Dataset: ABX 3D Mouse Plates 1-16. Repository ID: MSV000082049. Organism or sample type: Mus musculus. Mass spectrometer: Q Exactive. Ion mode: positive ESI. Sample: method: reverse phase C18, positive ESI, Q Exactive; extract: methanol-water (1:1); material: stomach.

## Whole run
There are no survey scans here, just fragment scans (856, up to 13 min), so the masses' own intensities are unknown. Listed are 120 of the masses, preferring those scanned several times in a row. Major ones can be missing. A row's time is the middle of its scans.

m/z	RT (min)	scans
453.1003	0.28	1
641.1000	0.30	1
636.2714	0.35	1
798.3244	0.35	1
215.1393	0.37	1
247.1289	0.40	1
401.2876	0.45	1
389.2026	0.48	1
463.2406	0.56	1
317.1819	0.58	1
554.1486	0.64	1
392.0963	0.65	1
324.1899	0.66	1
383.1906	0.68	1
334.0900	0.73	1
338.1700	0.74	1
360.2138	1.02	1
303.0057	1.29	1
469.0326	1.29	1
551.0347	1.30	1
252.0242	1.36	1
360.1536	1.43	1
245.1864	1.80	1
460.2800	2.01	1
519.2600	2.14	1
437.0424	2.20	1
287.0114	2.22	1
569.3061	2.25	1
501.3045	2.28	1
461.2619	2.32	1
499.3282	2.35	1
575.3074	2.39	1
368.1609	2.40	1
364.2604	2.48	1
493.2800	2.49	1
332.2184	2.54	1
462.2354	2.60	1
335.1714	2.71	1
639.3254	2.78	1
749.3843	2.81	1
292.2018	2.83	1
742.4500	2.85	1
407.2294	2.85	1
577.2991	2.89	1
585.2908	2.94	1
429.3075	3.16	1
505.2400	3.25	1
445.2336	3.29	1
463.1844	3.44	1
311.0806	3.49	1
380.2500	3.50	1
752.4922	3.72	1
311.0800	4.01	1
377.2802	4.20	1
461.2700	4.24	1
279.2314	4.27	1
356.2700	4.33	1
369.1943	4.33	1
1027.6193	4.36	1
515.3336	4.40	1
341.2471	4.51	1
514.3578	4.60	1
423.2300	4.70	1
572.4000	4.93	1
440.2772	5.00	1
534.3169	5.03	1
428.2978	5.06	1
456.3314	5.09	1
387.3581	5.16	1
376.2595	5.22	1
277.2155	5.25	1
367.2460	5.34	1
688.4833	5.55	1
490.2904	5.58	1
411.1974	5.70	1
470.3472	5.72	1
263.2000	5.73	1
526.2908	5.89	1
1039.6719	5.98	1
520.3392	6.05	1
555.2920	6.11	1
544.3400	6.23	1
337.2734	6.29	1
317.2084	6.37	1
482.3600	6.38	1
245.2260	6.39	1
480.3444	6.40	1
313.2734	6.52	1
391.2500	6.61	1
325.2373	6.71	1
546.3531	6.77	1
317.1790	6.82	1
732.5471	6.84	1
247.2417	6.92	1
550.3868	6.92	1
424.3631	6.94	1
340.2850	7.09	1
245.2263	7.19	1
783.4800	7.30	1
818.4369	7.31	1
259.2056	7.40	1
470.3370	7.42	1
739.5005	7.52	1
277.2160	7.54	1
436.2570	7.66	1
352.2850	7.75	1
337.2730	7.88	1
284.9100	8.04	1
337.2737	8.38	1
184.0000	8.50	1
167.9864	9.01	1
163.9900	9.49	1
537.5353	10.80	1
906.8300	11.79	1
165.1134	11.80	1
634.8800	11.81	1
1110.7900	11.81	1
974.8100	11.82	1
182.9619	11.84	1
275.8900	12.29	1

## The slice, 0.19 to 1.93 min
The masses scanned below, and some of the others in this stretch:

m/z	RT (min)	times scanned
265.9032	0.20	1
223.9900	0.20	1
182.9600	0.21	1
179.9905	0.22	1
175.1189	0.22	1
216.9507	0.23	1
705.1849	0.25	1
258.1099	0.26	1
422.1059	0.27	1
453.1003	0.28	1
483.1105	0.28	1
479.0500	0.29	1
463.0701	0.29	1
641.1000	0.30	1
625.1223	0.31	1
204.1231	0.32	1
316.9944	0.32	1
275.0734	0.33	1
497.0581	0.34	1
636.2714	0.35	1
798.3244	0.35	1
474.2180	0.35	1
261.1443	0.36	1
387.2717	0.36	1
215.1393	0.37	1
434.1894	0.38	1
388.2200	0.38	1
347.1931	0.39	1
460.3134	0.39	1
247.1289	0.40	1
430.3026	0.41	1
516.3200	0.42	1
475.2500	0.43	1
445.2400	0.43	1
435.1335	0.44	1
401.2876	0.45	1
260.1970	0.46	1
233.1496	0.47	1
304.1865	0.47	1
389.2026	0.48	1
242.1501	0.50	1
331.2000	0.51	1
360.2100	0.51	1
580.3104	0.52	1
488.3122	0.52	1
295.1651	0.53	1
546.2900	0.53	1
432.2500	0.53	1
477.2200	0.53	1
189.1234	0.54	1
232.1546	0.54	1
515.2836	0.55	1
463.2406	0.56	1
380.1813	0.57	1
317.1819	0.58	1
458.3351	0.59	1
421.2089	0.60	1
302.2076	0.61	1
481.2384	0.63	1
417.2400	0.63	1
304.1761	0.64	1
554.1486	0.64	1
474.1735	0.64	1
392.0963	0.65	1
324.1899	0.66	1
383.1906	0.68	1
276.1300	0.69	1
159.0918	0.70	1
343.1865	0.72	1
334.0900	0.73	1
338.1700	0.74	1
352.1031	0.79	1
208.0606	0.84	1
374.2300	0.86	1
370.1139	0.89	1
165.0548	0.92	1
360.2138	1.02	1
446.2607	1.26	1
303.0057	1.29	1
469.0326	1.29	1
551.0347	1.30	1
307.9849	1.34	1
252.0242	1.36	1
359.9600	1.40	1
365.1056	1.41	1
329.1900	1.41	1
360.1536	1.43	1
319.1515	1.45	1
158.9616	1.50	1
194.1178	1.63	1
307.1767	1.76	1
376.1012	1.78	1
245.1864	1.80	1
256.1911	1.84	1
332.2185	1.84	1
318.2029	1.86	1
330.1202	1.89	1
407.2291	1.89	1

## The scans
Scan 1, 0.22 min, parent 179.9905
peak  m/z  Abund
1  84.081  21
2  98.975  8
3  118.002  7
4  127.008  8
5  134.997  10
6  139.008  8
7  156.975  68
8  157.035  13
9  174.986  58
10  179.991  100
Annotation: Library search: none. No formula scored well.

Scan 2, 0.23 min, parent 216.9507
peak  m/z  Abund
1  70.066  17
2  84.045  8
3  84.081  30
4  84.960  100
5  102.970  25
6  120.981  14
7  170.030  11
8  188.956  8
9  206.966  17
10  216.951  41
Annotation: Likely inorganic or metal-containing ion. A better scan would help confirm this.

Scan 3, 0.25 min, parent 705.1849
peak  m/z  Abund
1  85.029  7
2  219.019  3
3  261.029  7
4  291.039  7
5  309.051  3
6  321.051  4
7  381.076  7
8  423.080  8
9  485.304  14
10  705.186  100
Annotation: Ion formula C27H38NaO20+; adduct and structure open. A better scan would help confirm this.

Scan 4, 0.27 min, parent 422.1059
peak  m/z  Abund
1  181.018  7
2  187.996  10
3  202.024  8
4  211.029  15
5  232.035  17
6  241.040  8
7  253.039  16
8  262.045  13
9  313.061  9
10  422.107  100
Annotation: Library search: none. No formula scored well.

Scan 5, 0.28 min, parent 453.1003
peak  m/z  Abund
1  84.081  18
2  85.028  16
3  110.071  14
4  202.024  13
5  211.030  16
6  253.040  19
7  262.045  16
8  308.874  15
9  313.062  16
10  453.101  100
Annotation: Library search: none. No formula scored well. By mass alone: 110.071 C5H8N3+, 85.028 C4H5O2+, 84.081 C5H10N+. Often a marker: 110.071 (histidine immonium), 84.081 (lysine or pipecolate immonium); isomers are possible.

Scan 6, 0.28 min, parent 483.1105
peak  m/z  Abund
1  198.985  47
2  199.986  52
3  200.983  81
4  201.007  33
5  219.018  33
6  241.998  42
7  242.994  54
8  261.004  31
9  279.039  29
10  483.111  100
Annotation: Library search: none. No formula scored well.

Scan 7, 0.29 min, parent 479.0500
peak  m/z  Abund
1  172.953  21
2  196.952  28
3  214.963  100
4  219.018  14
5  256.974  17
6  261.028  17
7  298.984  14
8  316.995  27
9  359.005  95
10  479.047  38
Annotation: Likely inorganic or metal-containing ion. A better scan would help confirm this.

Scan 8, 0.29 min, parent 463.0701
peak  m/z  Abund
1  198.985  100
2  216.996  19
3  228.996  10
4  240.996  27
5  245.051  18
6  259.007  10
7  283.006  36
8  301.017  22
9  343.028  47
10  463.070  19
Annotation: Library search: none. No formula scored well. Precursor loses C6H10O5 to 301.017, C6H12O6 to 283.006.

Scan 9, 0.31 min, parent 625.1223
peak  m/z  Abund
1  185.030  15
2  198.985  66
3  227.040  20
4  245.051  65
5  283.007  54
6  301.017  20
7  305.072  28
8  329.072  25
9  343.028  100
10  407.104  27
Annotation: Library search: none. Ranked ion formulas (unconfirmed): C21H30NaO20+, score 0.13. Precursor loses C12H20O10 to 301.017.

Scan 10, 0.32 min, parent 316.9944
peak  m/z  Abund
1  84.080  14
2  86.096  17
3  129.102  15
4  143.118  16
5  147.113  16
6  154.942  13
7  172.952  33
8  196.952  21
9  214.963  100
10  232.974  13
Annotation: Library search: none. No formula scored well. Precursor loses C6H10O5 to 154.942.

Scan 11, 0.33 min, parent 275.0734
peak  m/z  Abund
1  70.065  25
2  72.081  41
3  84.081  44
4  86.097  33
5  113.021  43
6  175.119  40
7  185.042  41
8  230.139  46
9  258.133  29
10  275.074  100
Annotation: Best ion formula, uncertain: C10H12N4NaO4+. A better scan would help confirm this.
Fragment ions: 275.074 = C10H12N4NaO4+ precursor; 113.021 = C3H6NaO3+; 84.081 = C5H10N+; 72.081 = C4H10N+; 70.065 = C4H8N+
Chance of each structure for C10H12N4O4 [M+Na]+: Deoxyinosine, O=c1[nH]cnc2c1ncn2C1CC(O)C(CO)O1 (0.47); something else (0.53)

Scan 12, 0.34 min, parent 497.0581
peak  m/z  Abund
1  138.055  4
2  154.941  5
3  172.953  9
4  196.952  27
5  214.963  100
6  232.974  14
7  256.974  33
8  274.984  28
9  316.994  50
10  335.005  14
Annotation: Likely inorganic or metal-containing ion.

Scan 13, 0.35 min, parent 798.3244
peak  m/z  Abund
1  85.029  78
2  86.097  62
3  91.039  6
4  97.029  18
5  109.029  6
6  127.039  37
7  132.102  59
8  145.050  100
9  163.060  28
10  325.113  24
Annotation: Best ion formula, uncertain: C30H56NO23+.
Fragment ions: 325.113 = C12H21O10+; 163.060 = C6H11O5+; 145.050 = C6H9O4+; 132.102 = C6H14NO2+; 127.039 = C6H7O3+; 109.029 = C6H5O2+; 97.029 = C5H5O2+; 91.039 = C3H7O3+; 86.097 = C5H12N+; 85.029 = C4H5O2+

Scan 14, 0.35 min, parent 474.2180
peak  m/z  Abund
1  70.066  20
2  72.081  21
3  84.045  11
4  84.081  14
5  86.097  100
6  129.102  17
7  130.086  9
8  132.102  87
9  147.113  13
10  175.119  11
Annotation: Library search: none. No formula scored well. By mass alone: 147.113 C6H15N2O2+, 132.102 C6H14NO2+, 130.086 C6H12NO2+, 86.097 C5H12N+, 84.081 C5H10N+, 84.045 C4H6NO+, 72.081 C4H10N+, 70.066 C4H8N+. Often a marker: 86.097 (leucine or isoleucine immonium), 70.066 (proline immonium); isomers are possible.

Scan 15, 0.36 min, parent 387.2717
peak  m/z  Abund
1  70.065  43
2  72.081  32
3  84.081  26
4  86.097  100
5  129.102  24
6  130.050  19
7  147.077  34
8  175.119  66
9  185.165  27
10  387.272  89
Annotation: [M+H]+ of C17H34N6O4; a weak lead is isoleucylvalylarginine, CCC(C)C(N)C(=O)NC(C(=O)NC(CCCN=C(N)N)C(=O)O)C(C)C or something close to it. Class: Polypeptides.
Fragment ions: 387.272 = C17H35N6O4+ precursor; 185.165 = C10H21N2O+; 175.119 = C6H15N4O2+; 147.077 = C5H11N2O3+; 130.050 = C5H8NO3+; 129.102 = C6H13N2O+; 86.097 = C5H12N+; 84.081 = C5H10N+; 72.081 = C4H10N+; 70.065 = C4H8N+
Chance of each structure for C17H34N6O4 [M+H]+: isoleucylvalylarginine, CCC(C)C(N)C(=O)NC(C(=O)NC(CCCN=C(N)N)C(=O)O)C(C)C (0.19); leucylvalylarginine, CC(C)CC(N)C(=O)NC(C(=O)NC(CCCNC(=N)N)C(=O)O)C(C)C (0.08); valylleucylarginine, CC(C)CC(NC(=O)C(N)C(C)C)C(=O)NC(CCCN=C(N)N)C(=O)O (0.05); VIR, CCC(C)C(NC(=O)C(N)C(C)C)C(=O)NC(CCCN=C(N)N)C(=O)O (0.05); something else (0.63)

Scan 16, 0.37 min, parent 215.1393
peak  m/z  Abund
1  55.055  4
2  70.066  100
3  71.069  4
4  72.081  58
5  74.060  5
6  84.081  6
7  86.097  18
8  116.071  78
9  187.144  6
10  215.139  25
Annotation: Likely Valylproline, CC(C)C(N)C(=O)N1CCCC1C(=O)O or a close isomer (C10H18N2O3, [M+H]+). Class: Carboxylic acids and derivatives.
Fragment ions: 215.139 = C10H19N2O3+ precursor; 187.144 = C9H19N2O2+ (loss of CO); 116.071 = C5H10NO2+ (loss of C5H9NO); 86.097 = C5H12N+; 84.081 = C5H10N+; 74.060 = C3H8NO+; 72.081 = C4H10N+; 70.066 = C4H8N+

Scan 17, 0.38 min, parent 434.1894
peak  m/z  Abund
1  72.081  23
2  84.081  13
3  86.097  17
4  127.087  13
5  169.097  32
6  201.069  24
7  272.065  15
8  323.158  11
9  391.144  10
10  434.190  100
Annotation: C17H32N5O4S2+; most likely C17H31N5O4S2 as [M+H]+. No structure assigned. A better scan would help confirm this.
Fragment ions: 434.190 = C17H32N5O4S2+ precursor; 323.158 = C12H27N4O2S2+; 272.065 = C11H16N2O2S2+•; 169.097 = C8H13N2O2+; 127.087 = C6H11N2O+; 86.097 = C5H12N+; 84.081 = C5H10N+; 72.081 = C4H10N+

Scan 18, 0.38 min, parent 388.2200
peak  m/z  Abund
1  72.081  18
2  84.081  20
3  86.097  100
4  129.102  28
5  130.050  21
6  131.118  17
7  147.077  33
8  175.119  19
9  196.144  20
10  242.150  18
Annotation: [M+H]+ of C16H29N5O6; a weak lead is Leu-Gln-Gln, CC(C)CC(N)C(=O)NC(CCC(N)=O)C(=O)NC(CCC(N)=O)C(=O)O or something close to it. Class: Polypeptides.
Fragment ions: 242.150 = C11H20N3O3+; 196.144 = C10H18N3O+; 175.119 = C6H15N4O2+; 147.077 = C5H11N2O3+; 131.118 = C6H15N2O+; 130.050 = C5H8NO3+; 129.102 = C6H13N2O+; 86.097 = C5H12N+; 84.081 = C5H10N+; 72.081 = C4H10N+
Chance of each structure for C16H29N5O6 [M+H]+: Leu-Gln-Gln, CC(C)CC(N)C(=O)NC(CCC(N)=O)C(=O)NC(CCC(N)=O)C(=O)O (0.18); something else (0.82)

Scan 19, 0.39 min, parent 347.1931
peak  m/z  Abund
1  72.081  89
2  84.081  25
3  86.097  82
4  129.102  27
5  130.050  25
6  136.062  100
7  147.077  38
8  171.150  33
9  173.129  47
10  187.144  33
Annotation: Ion formula C14H27N4O6+; adduct and structure open.
Fragment ions: 187.144 = C9H19N2O2+; 173.129 = C8H17N2O2+; 171.150 = C9H19N2O+; 147.077 = C5H11N2O3+; 130.050 = C5H8NO3+; 129.102 = C6H13N2O+; 86.097 = C5H12N+; 84.081 = C5H10N+; 72.081 = C4H10N+

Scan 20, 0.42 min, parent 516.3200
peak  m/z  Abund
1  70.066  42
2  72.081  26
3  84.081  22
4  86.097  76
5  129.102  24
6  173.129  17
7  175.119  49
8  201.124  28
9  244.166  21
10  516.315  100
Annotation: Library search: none. No formula scored well. By mass alone: 86.097 C5H12N+, 84.081 C5H10N+, 72.081 C4H10N+, 70.066 C4H8N+. Often a marker: 86.097 (leucine or isoleucine immonium), 84.081 (lysine or pipecolate immonium), 70.066 (proline immonium); isomers are possible.

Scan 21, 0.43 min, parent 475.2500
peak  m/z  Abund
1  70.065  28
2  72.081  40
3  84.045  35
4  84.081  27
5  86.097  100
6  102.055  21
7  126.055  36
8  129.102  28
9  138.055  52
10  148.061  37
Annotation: C19H35N6O8+; most likely C19H34N6O8 as [M+H]+. No structure assigned. A better scan would help confirm this.
Fragment ions: 148.061 = C5H10NO4+; 138.055 = C7H8NO2+; 129.102 = C6H13N2O+; 126.055 = C6H8NO2+; 102.055 = C4H8NO2+; 86.097 = C5H12N+; 84.081 = C5H10N+; 84.045 = C4H6NO+; 72.081 = C4H10N+; 70.065 = C4H8N+

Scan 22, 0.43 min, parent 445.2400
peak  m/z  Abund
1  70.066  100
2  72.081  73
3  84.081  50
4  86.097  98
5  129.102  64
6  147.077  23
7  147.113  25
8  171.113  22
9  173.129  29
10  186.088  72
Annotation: C18H33N6O7+; most likely C18H32N6O7 as [M+H]+. No structure assigned. Class: Carboxylic acids and derivatives. A better scan would help confirm this.
Fragment ions: 186.088 = C7H12N3O3+; 173.129 = C8H17N2O2+; 171.113 = C8H15N2O2+; 147.113 = C6H15N2O2+; 147.077 = C5H11N2O3+; 129.102 = C6H13N2O+; 86.097 = C5H12N+; 84.081 = C5H10N+; 72.081 = C4H10N+; 70.066 = C4H8N+
Chance of each structure for C18H32N6O7 [M+H]+: CC(N)C(=O)NC(CC(N)=O)C(=O)NC(C(=O)NC(C)C(=O)NC(C)C(=O)O)C(C)C (in silico) (0.12); something else (0.88)

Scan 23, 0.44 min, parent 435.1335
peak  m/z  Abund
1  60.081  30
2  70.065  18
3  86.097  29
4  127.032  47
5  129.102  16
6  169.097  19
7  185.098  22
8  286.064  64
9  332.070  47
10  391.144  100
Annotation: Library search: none. Ranked ion formulas (unconfirmed): C19H23N4O6S+, score 0.34. Precursor loses CO2 to 391.144. By mass alone: 129.102 C6H13N2O+, 86.097 C5H12N+, 70.065 C4H8N+, 60.081 C3H10N+. Often a marker: 86.097 (leucine or isoleucine immonium), 70.065 (proline immonium); isomers are possible.

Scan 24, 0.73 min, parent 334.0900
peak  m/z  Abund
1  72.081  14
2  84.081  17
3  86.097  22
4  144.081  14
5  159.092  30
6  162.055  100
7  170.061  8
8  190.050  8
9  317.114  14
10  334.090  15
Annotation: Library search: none. No formula scored well. By mass alone: 159.092 C10H11N2+, 144.081 C10H10N+, 86.097 C5H12N+, 84.081 C5H10N+, 72.081 C4H10N+. Often a marker: 159.092 (tryptophan immonium), 86.097 (leucine or isoleucine immonium), 84.081 (lysine or pipecolate immonium); isomers are possible.

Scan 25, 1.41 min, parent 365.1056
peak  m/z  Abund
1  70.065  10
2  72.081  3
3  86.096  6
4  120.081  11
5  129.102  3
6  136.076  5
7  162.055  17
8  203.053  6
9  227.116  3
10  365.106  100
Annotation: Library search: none. No formula scored well. Precursor loses C6H10O5 to 203.053. By mass alone: 136.076 C8H10NO+, 120.081 C8H10N+, 86.096 C5H12N+, 72.081 C4H10N+, 70.065 C4H8N+. Often a marker: 136.076 (tyrosine immonium), 120.081 (phenylalanine immonium), 86.096 (leucine or isoleucine immonium); isomers are possible.

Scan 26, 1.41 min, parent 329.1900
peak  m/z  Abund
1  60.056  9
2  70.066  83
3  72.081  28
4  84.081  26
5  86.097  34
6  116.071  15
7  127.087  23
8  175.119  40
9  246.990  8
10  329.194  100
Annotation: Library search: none. No formula scored well. By mass alone: 127.087 C6H11N2O+, 116.071 C5H10NO2+, 86.097 C5H12N+, 84.081 C5H10N+, 72.081 C4H10N+, 70.066 C4H8N+. Often a marker: 86.097 (leucine or isoleucine immonium), 84.081 (lysine or pipecolate immonium), 70.066 (proline immonium); isomers are possible.

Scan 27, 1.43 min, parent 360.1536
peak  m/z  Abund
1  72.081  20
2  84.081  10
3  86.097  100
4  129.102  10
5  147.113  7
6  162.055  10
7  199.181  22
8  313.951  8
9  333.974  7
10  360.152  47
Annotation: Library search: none. No formula scored well. By mass alone: 147.113 C6H15N2O2+, 86.097 C5H12N+, 84.081 C5H10N+, 72.081 C4H10N+. Often a marker: 86.097 (leucine or isoleucine immonium); isomers are possible.

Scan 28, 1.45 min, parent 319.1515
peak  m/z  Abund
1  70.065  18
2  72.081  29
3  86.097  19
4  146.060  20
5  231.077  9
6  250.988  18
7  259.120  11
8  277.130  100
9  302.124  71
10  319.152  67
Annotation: Best ion formula, uncertain: C14H19N6O3+. A better scan would help confirm this.
Fragment ions: 319.152 = C14H19N6O3+ precursor; 302.124 = C14H16N5O3+ (loss of NH3); 277.130 = C13H17N4O3+ (loss of CH2N2); 259.120 = C13H15N4O2+ (loss of CH4N2O); 231.077 = C12H11N2O3+ (loss of C2H8N4); 146.060 = C9H8NO+; 86.097 = C5H12N+; 72.081 = C4H10N+; 70.065 = C4H8N+

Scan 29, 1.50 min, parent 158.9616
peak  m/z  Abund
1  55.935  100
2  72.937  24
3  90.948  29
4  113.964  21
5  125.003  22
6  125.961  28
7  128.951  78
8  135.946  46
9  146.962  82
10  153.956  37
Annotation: Likely salt cluster ion.

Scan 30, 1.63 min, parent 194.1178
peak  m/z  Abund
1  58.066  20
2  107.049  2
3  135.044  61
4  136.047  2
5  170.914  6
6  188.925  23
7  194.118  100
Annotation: [M]+ of C11H16NO2; a weak lead is (4-carboxyphenyl)methyl-trimethylazanium, C[N+](C)(C)Cc1ccc(C(=O)O)cc1 or something close to it. Class: Benzene and substituted derivatives.
Fragment ions: 194.118 = C11H16NO2+ precursor; 135.044 = C8H7O2+ (loss of C3H9N); 58.066 = C3H8N+
Chance of each structure for C11H16NO2 [M]+: (4-carboxyphenyl)methyl-trimethylazanium, C[N+](C)(C)Cc1ccc(C(=O)O)cc1 (0.43); (3-carboxyphenyl)methyl-trimethylazanium, C[N+](C)(C)Cc1cccc(C(=O)O)c1 (0.03); something else (0.54)

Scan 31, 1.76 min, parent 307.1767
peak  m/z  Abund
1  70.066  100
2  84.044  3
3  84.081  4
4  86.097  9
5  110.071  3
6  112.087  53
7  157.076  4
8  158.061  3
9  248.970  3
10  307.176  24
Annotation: Likely Feruloyl agmatine, COc1cc(C=CC(=O)NCCCCNC(=N)N)ccc1O or a close isomer (C15H22N4O3, [M+H]+). A better scan would help confirm this.
Fragment ions: 307.176 = C15H23N4O3+ precursor; 157.076 = C10H9N2+; 112.087 = C5H10N3+; 86.097 = C5H12N+; 70.066 = C4H8N+
Chance of each structure for C15H22N4O3 [M+H]+: Feruloyl agmatine, COc1cc(C=CC(=O)NCCCCNC(=N)N)ccc1O (0.30); something else (0.70)

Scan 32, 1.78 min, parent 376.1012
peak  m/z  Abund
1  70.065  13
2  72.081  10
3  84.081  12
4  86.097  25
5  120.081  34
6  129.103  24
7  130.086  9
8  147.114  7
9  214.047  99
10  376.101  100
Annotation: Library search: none. Ranked ion formulas (unconfirmed): C12H19N5O7P+, score 0.49. By mass alone: 129.103 C6H13N2O+, 120.081 C8H10N+, 86.097 C5H12N+, 84.081 C5H10N+, 72.081 C4H10N+, 70.065 C4H8N+. Often a marker: 120.081 (phenylalanine immonium), 86.097 (leucine or isoleucine immonium); isomers are possible.

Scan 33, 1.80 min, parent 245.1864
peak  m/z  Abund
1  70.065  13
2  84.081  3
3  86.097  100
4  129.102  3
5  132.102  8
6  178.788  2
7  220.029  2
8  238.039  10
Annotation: [M+H]+ of C12H24N2O3; a weak lead is H-Leu-Ile-OH, CCC(C)C(NC(=O)C(N)CC(C)C)C(=O)O or something close to it. Class: Carboxylic acids and derivatives.
Fragment ions: 132.102 = C6H14NO2+; 86.097 = C5H12N+; 70.065 = C4H8N+

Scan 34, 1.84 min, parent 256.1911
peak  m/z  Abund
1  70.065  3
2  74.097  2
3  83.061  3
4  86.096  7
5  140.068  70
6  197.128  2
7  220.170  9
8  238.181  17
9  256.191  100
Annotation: Best ion formula, uncertain: C14H26NO3+.

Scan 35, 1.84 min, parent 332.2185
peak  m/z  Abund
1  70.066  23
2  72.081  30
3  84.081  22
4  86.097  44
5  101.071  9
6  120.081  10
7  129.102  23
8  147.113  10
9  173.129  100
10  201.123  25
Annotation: C15H30N3O5+; most likely C15H29N3O5 as [M+H]+. No structure assigned.
Fragment ions: 201.123 = C9H17N2O3+; 173.129 = C8H17N2O2+; 147.113 = C6H15N2O2+; 129.102 = C6H13N2O+; 120.081 = C8H10N+; 101.071 = C4H9N2O+; 86.097 = C5H12N+; 84.081 = C5H10N+; 72.081 = C4H10N+; 70.066 = C4H8N+
Chance of each structure for C15H29N3O5 [M+H]+: Thr-Val-Leu, CC(C)CC(NC(=O)C(NC(=O)C(N)C(C)O)C(C)C)C(=O)O (0.20); Thr-Val-Ile, CCC(C)C(NC(=O)C(NC(=O)C(N)C(C)O)C(C)C)C(=O)O (0.14); something else (0.66)

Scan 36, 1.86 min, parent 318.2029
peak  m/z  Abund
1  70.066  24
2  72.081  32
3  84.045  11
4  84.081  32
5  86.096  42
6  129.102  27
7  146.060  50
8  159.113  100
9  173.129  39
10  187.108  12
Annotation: C14H28N3O5+; most likely C14H27N3O5 as [M+H]+. No structure assigned. Class: Carboxylic acids and derivatives.
Fragment ions: 187.108 = C8H15N2O3+; 173.129 = C8H17N2O2+; 159.113 = C7H15N2O2+; 146.060 = C9H8NO+; 129.102 = C6H13N2O+; 86.096 = C5H12N+; 84.081 = C5H10N+; 84.045 = C4H6NO+; 72.081 = C4H10N+; 70.066 = C4H8N+
Chance of each structure for C14H27N3O5 [M+H]+: Ser-Val-Ile, CCC(C)C(NC(=O)C(NC(=O)C(N)CO)C(C)C)C(=O)O (0.20); Ser-Val-Leu, CC(C)CC(NC(=O)C(NC(=O)C(N)CO)C(C)C)C(=O)O (0.15); Ser-Leu-Val, CC(C)CC(NC(=O)C(N)CO)C(=O)NC(C(=O)O)C(C)C (0.07); something else (0.58)

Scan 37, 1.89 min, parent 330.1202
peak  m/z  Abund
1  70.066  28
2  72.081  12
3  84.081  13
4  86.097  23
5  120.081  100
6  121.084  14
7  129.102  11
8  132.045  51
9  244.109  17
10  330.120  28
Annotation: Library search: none. Ranked ion formulas (unconfirmed): C15H16N5O4+, score 0.53. The first would be C15H15N5O4 as [M+H]+. Under C15H16N5O4+: peaks explained: 244.109 C13H14N3O2+, 132.045 C8H6NO+, 120.081 C8H10N+, 84.081 C5H10N+, 72.081 C4H10N+, 70.066 C4H8N+.

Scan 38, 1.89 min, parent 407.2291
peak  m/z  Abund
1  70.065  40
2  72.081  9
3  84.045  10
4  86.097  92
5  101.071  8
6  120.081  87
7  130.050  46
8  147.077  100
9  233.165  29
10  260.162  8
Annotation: [M+H]+ of C20H30N4O5; a weak lead is Leu-Phe-Gln, CC(C)CC(N)C(=O)NC(Cc1ccccc1)C(=O)NC(CCC(N)=O)C(=O)O or something close to it. Class: Polypeptides.
Fragment ions: 260.162 = C11H22N3O4+; 233.165 = C14H21N2O+; 147.077 = C5H11N2O3+; 130.050 = C5H8NO3+; 120.081 = C8H10N+; 101.071 = C4H9N2O+; 86.097 = C5H12N+; 84.045 = C4H6NO+; 72.081 = C4H10N+; 70.065 = C4H8N+
Chance of each structure for C20H30N4O5 [M+H]+: Leu-Phe-Gln, CC(C)CC(N)C(=O)NC(Cc1ccccc1)C(=O)NC(CCC(N)=O)C(=O)O (0.21); Ile-Phe-Gln, CCC(C)C(N)C(=O)NC(Cc1ccccc1)C(=O)NC(CCC(N)=O)C(=O)O (0.18); something else (0.61)

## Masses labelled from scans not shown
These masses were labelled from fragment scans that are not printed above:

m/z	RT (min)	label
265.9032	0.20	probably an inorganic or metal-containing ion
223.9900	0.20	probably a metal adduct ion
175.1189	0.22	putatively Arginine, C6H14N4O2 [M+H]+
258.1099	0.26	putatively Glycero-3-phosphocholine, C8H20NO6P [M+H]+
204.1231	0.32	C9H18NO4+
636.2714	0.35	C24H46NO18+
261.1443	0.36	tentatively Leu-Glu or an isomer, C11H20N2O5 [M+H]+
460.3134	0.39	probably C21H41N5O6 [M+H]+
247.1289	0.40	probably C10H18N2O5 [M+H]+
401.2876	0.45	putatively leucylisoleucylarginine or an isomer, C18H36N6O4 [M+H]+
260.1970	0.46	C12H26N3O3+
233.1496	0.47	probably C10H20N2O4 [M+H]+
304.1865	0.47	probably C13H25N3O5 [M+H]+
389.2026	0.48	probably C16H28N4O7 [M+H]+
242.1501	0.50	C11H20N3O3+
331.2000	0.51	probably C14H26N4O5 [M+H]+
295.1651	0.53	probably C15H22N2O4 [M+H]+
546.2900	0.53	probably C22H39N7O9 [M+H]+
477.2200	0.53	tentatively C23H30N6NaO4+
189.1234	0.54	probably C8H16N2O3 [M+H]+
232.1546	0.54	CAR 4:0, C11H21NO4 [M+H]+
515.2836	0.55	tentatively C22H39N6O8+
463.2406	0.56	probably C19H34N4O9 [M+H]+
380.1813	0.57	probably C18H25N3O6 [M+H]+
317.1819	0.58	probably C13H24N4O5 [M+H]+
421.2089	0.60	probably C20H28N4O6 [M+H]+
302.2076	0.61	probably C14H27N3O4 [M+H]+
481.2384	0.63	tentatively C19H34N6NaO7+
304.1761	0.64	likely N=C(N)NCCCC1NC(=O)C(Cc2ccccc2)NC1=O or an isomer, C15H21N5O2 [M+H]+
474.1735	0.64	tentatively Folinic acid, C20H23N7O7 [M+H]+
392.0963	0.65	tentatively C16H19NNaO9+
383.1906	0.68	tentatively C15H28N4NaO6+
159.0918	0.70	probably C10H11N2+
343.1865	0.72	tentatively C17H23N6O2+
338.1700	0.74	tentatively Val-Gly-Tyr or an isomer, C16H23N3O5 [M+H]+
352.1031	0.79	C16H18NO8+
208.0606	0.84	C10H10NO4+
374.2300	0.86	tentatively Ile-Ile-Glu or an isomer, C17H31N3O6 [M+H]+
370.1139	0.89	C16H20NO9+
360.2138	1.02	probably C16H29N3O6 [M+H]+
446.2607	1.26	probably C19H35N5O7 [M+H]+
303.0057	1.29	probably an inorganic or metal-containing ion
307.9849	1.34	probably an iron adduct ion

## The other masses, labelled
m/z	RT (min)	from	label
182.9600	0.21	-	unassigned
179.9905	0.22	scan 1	unassigned
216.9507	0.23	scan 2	probably an inorganic or metal-containing ion
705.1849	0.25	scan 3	probably C27H38NaO20+
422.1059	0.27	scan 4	unassigned
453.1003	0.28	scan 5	unassigned
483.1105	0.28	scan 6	unassigned
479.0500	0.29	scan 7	probably an inorganic or metal-containing ion
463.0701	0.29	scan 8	unassigned
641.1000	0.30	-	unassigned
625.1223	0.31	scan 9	unassigned
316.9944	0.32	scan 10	unassigned
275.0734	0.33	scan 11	tentatively C10H12N4NaO4+
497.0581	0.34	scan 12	probably an inorganic or metal-containing ion
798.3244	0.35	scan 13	tentatively C30H56NO23+
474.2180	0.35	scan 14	unassigned
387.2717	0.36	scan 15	tentatively isoleucylvalylarginine or an isomer, C17H34N6O4 [M+H]+
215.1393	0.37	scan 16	likely Valylproline or an isomer, C10H18N2O3 [M+H]+
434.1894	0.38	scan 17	probably C17H31N5O4S2 [M+H]+
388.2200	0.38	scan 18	tentatively Leu-Gln-Gln or an isomer, C16H29N5O6 [M+H]+
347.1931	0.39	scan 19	C14H27N4O6+
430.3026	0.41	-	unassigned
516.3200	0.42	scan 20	unassigned
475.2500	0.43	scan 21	probably C19H34N6O8 [M+H]+
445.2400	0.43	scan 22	probably C18H32N6O7 [M+H]+
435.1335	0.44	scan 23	unassigned
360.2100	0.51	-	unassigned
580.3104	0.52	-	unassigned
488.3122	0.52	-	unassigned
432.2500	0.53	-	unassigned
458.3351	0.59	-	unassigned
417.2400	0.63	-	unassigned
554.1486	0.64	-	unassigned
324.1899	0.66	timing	probably [M+Na]+ of the molecule that gives 302.2076 (C14H27N3O4)
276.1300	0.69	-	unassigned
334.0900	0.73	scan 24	unassigned
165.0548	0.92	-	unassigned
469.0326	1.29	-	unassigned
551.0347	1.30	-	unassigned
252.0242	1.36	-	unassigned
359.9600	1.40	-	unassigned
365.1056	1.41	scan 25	unassigned
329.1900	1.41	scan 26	unassigned
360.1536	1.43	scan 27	unassigned
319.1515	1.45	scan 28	tentatively C14H19N6O3+
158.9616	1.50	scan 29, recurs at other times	probably a salt cluster ion (perhaps background, or a peak's tail)
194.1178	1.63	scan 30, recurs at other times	tentatively (4-carboxyphenyl)methyl-trimethylazanium or an isomer, C11H16NO2 [M]+, usually a lab contaminant (perhaps background, or a peak's tail)
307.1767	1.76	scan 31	likely Feruloyl agmatine or an isomer, C15H22N4O3 [M+H]+
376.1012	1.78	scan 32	unassigned
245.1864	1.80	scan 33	tentatively H-Leu-Ile-OH or an isomer, C12H24N2O3 [M+H]+
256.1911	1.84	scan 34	tentatively C14H26NO3+
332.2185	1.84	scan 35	probably C15H29N3O5 [M+H]+
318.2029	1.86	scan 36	probably C14H27N3O5 [M+H]+
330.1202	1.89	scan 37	unassigned
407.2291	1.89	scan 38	tentatively Leu-Phe-Gln or an isomer, C20H30N4O5 [M+H]+

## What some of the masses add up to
- At 0.61 min, 2 masses probably come from one molecule, C14H27N3O4: 302.2076 [M+H]+ and 324.1899 [M+Na]+.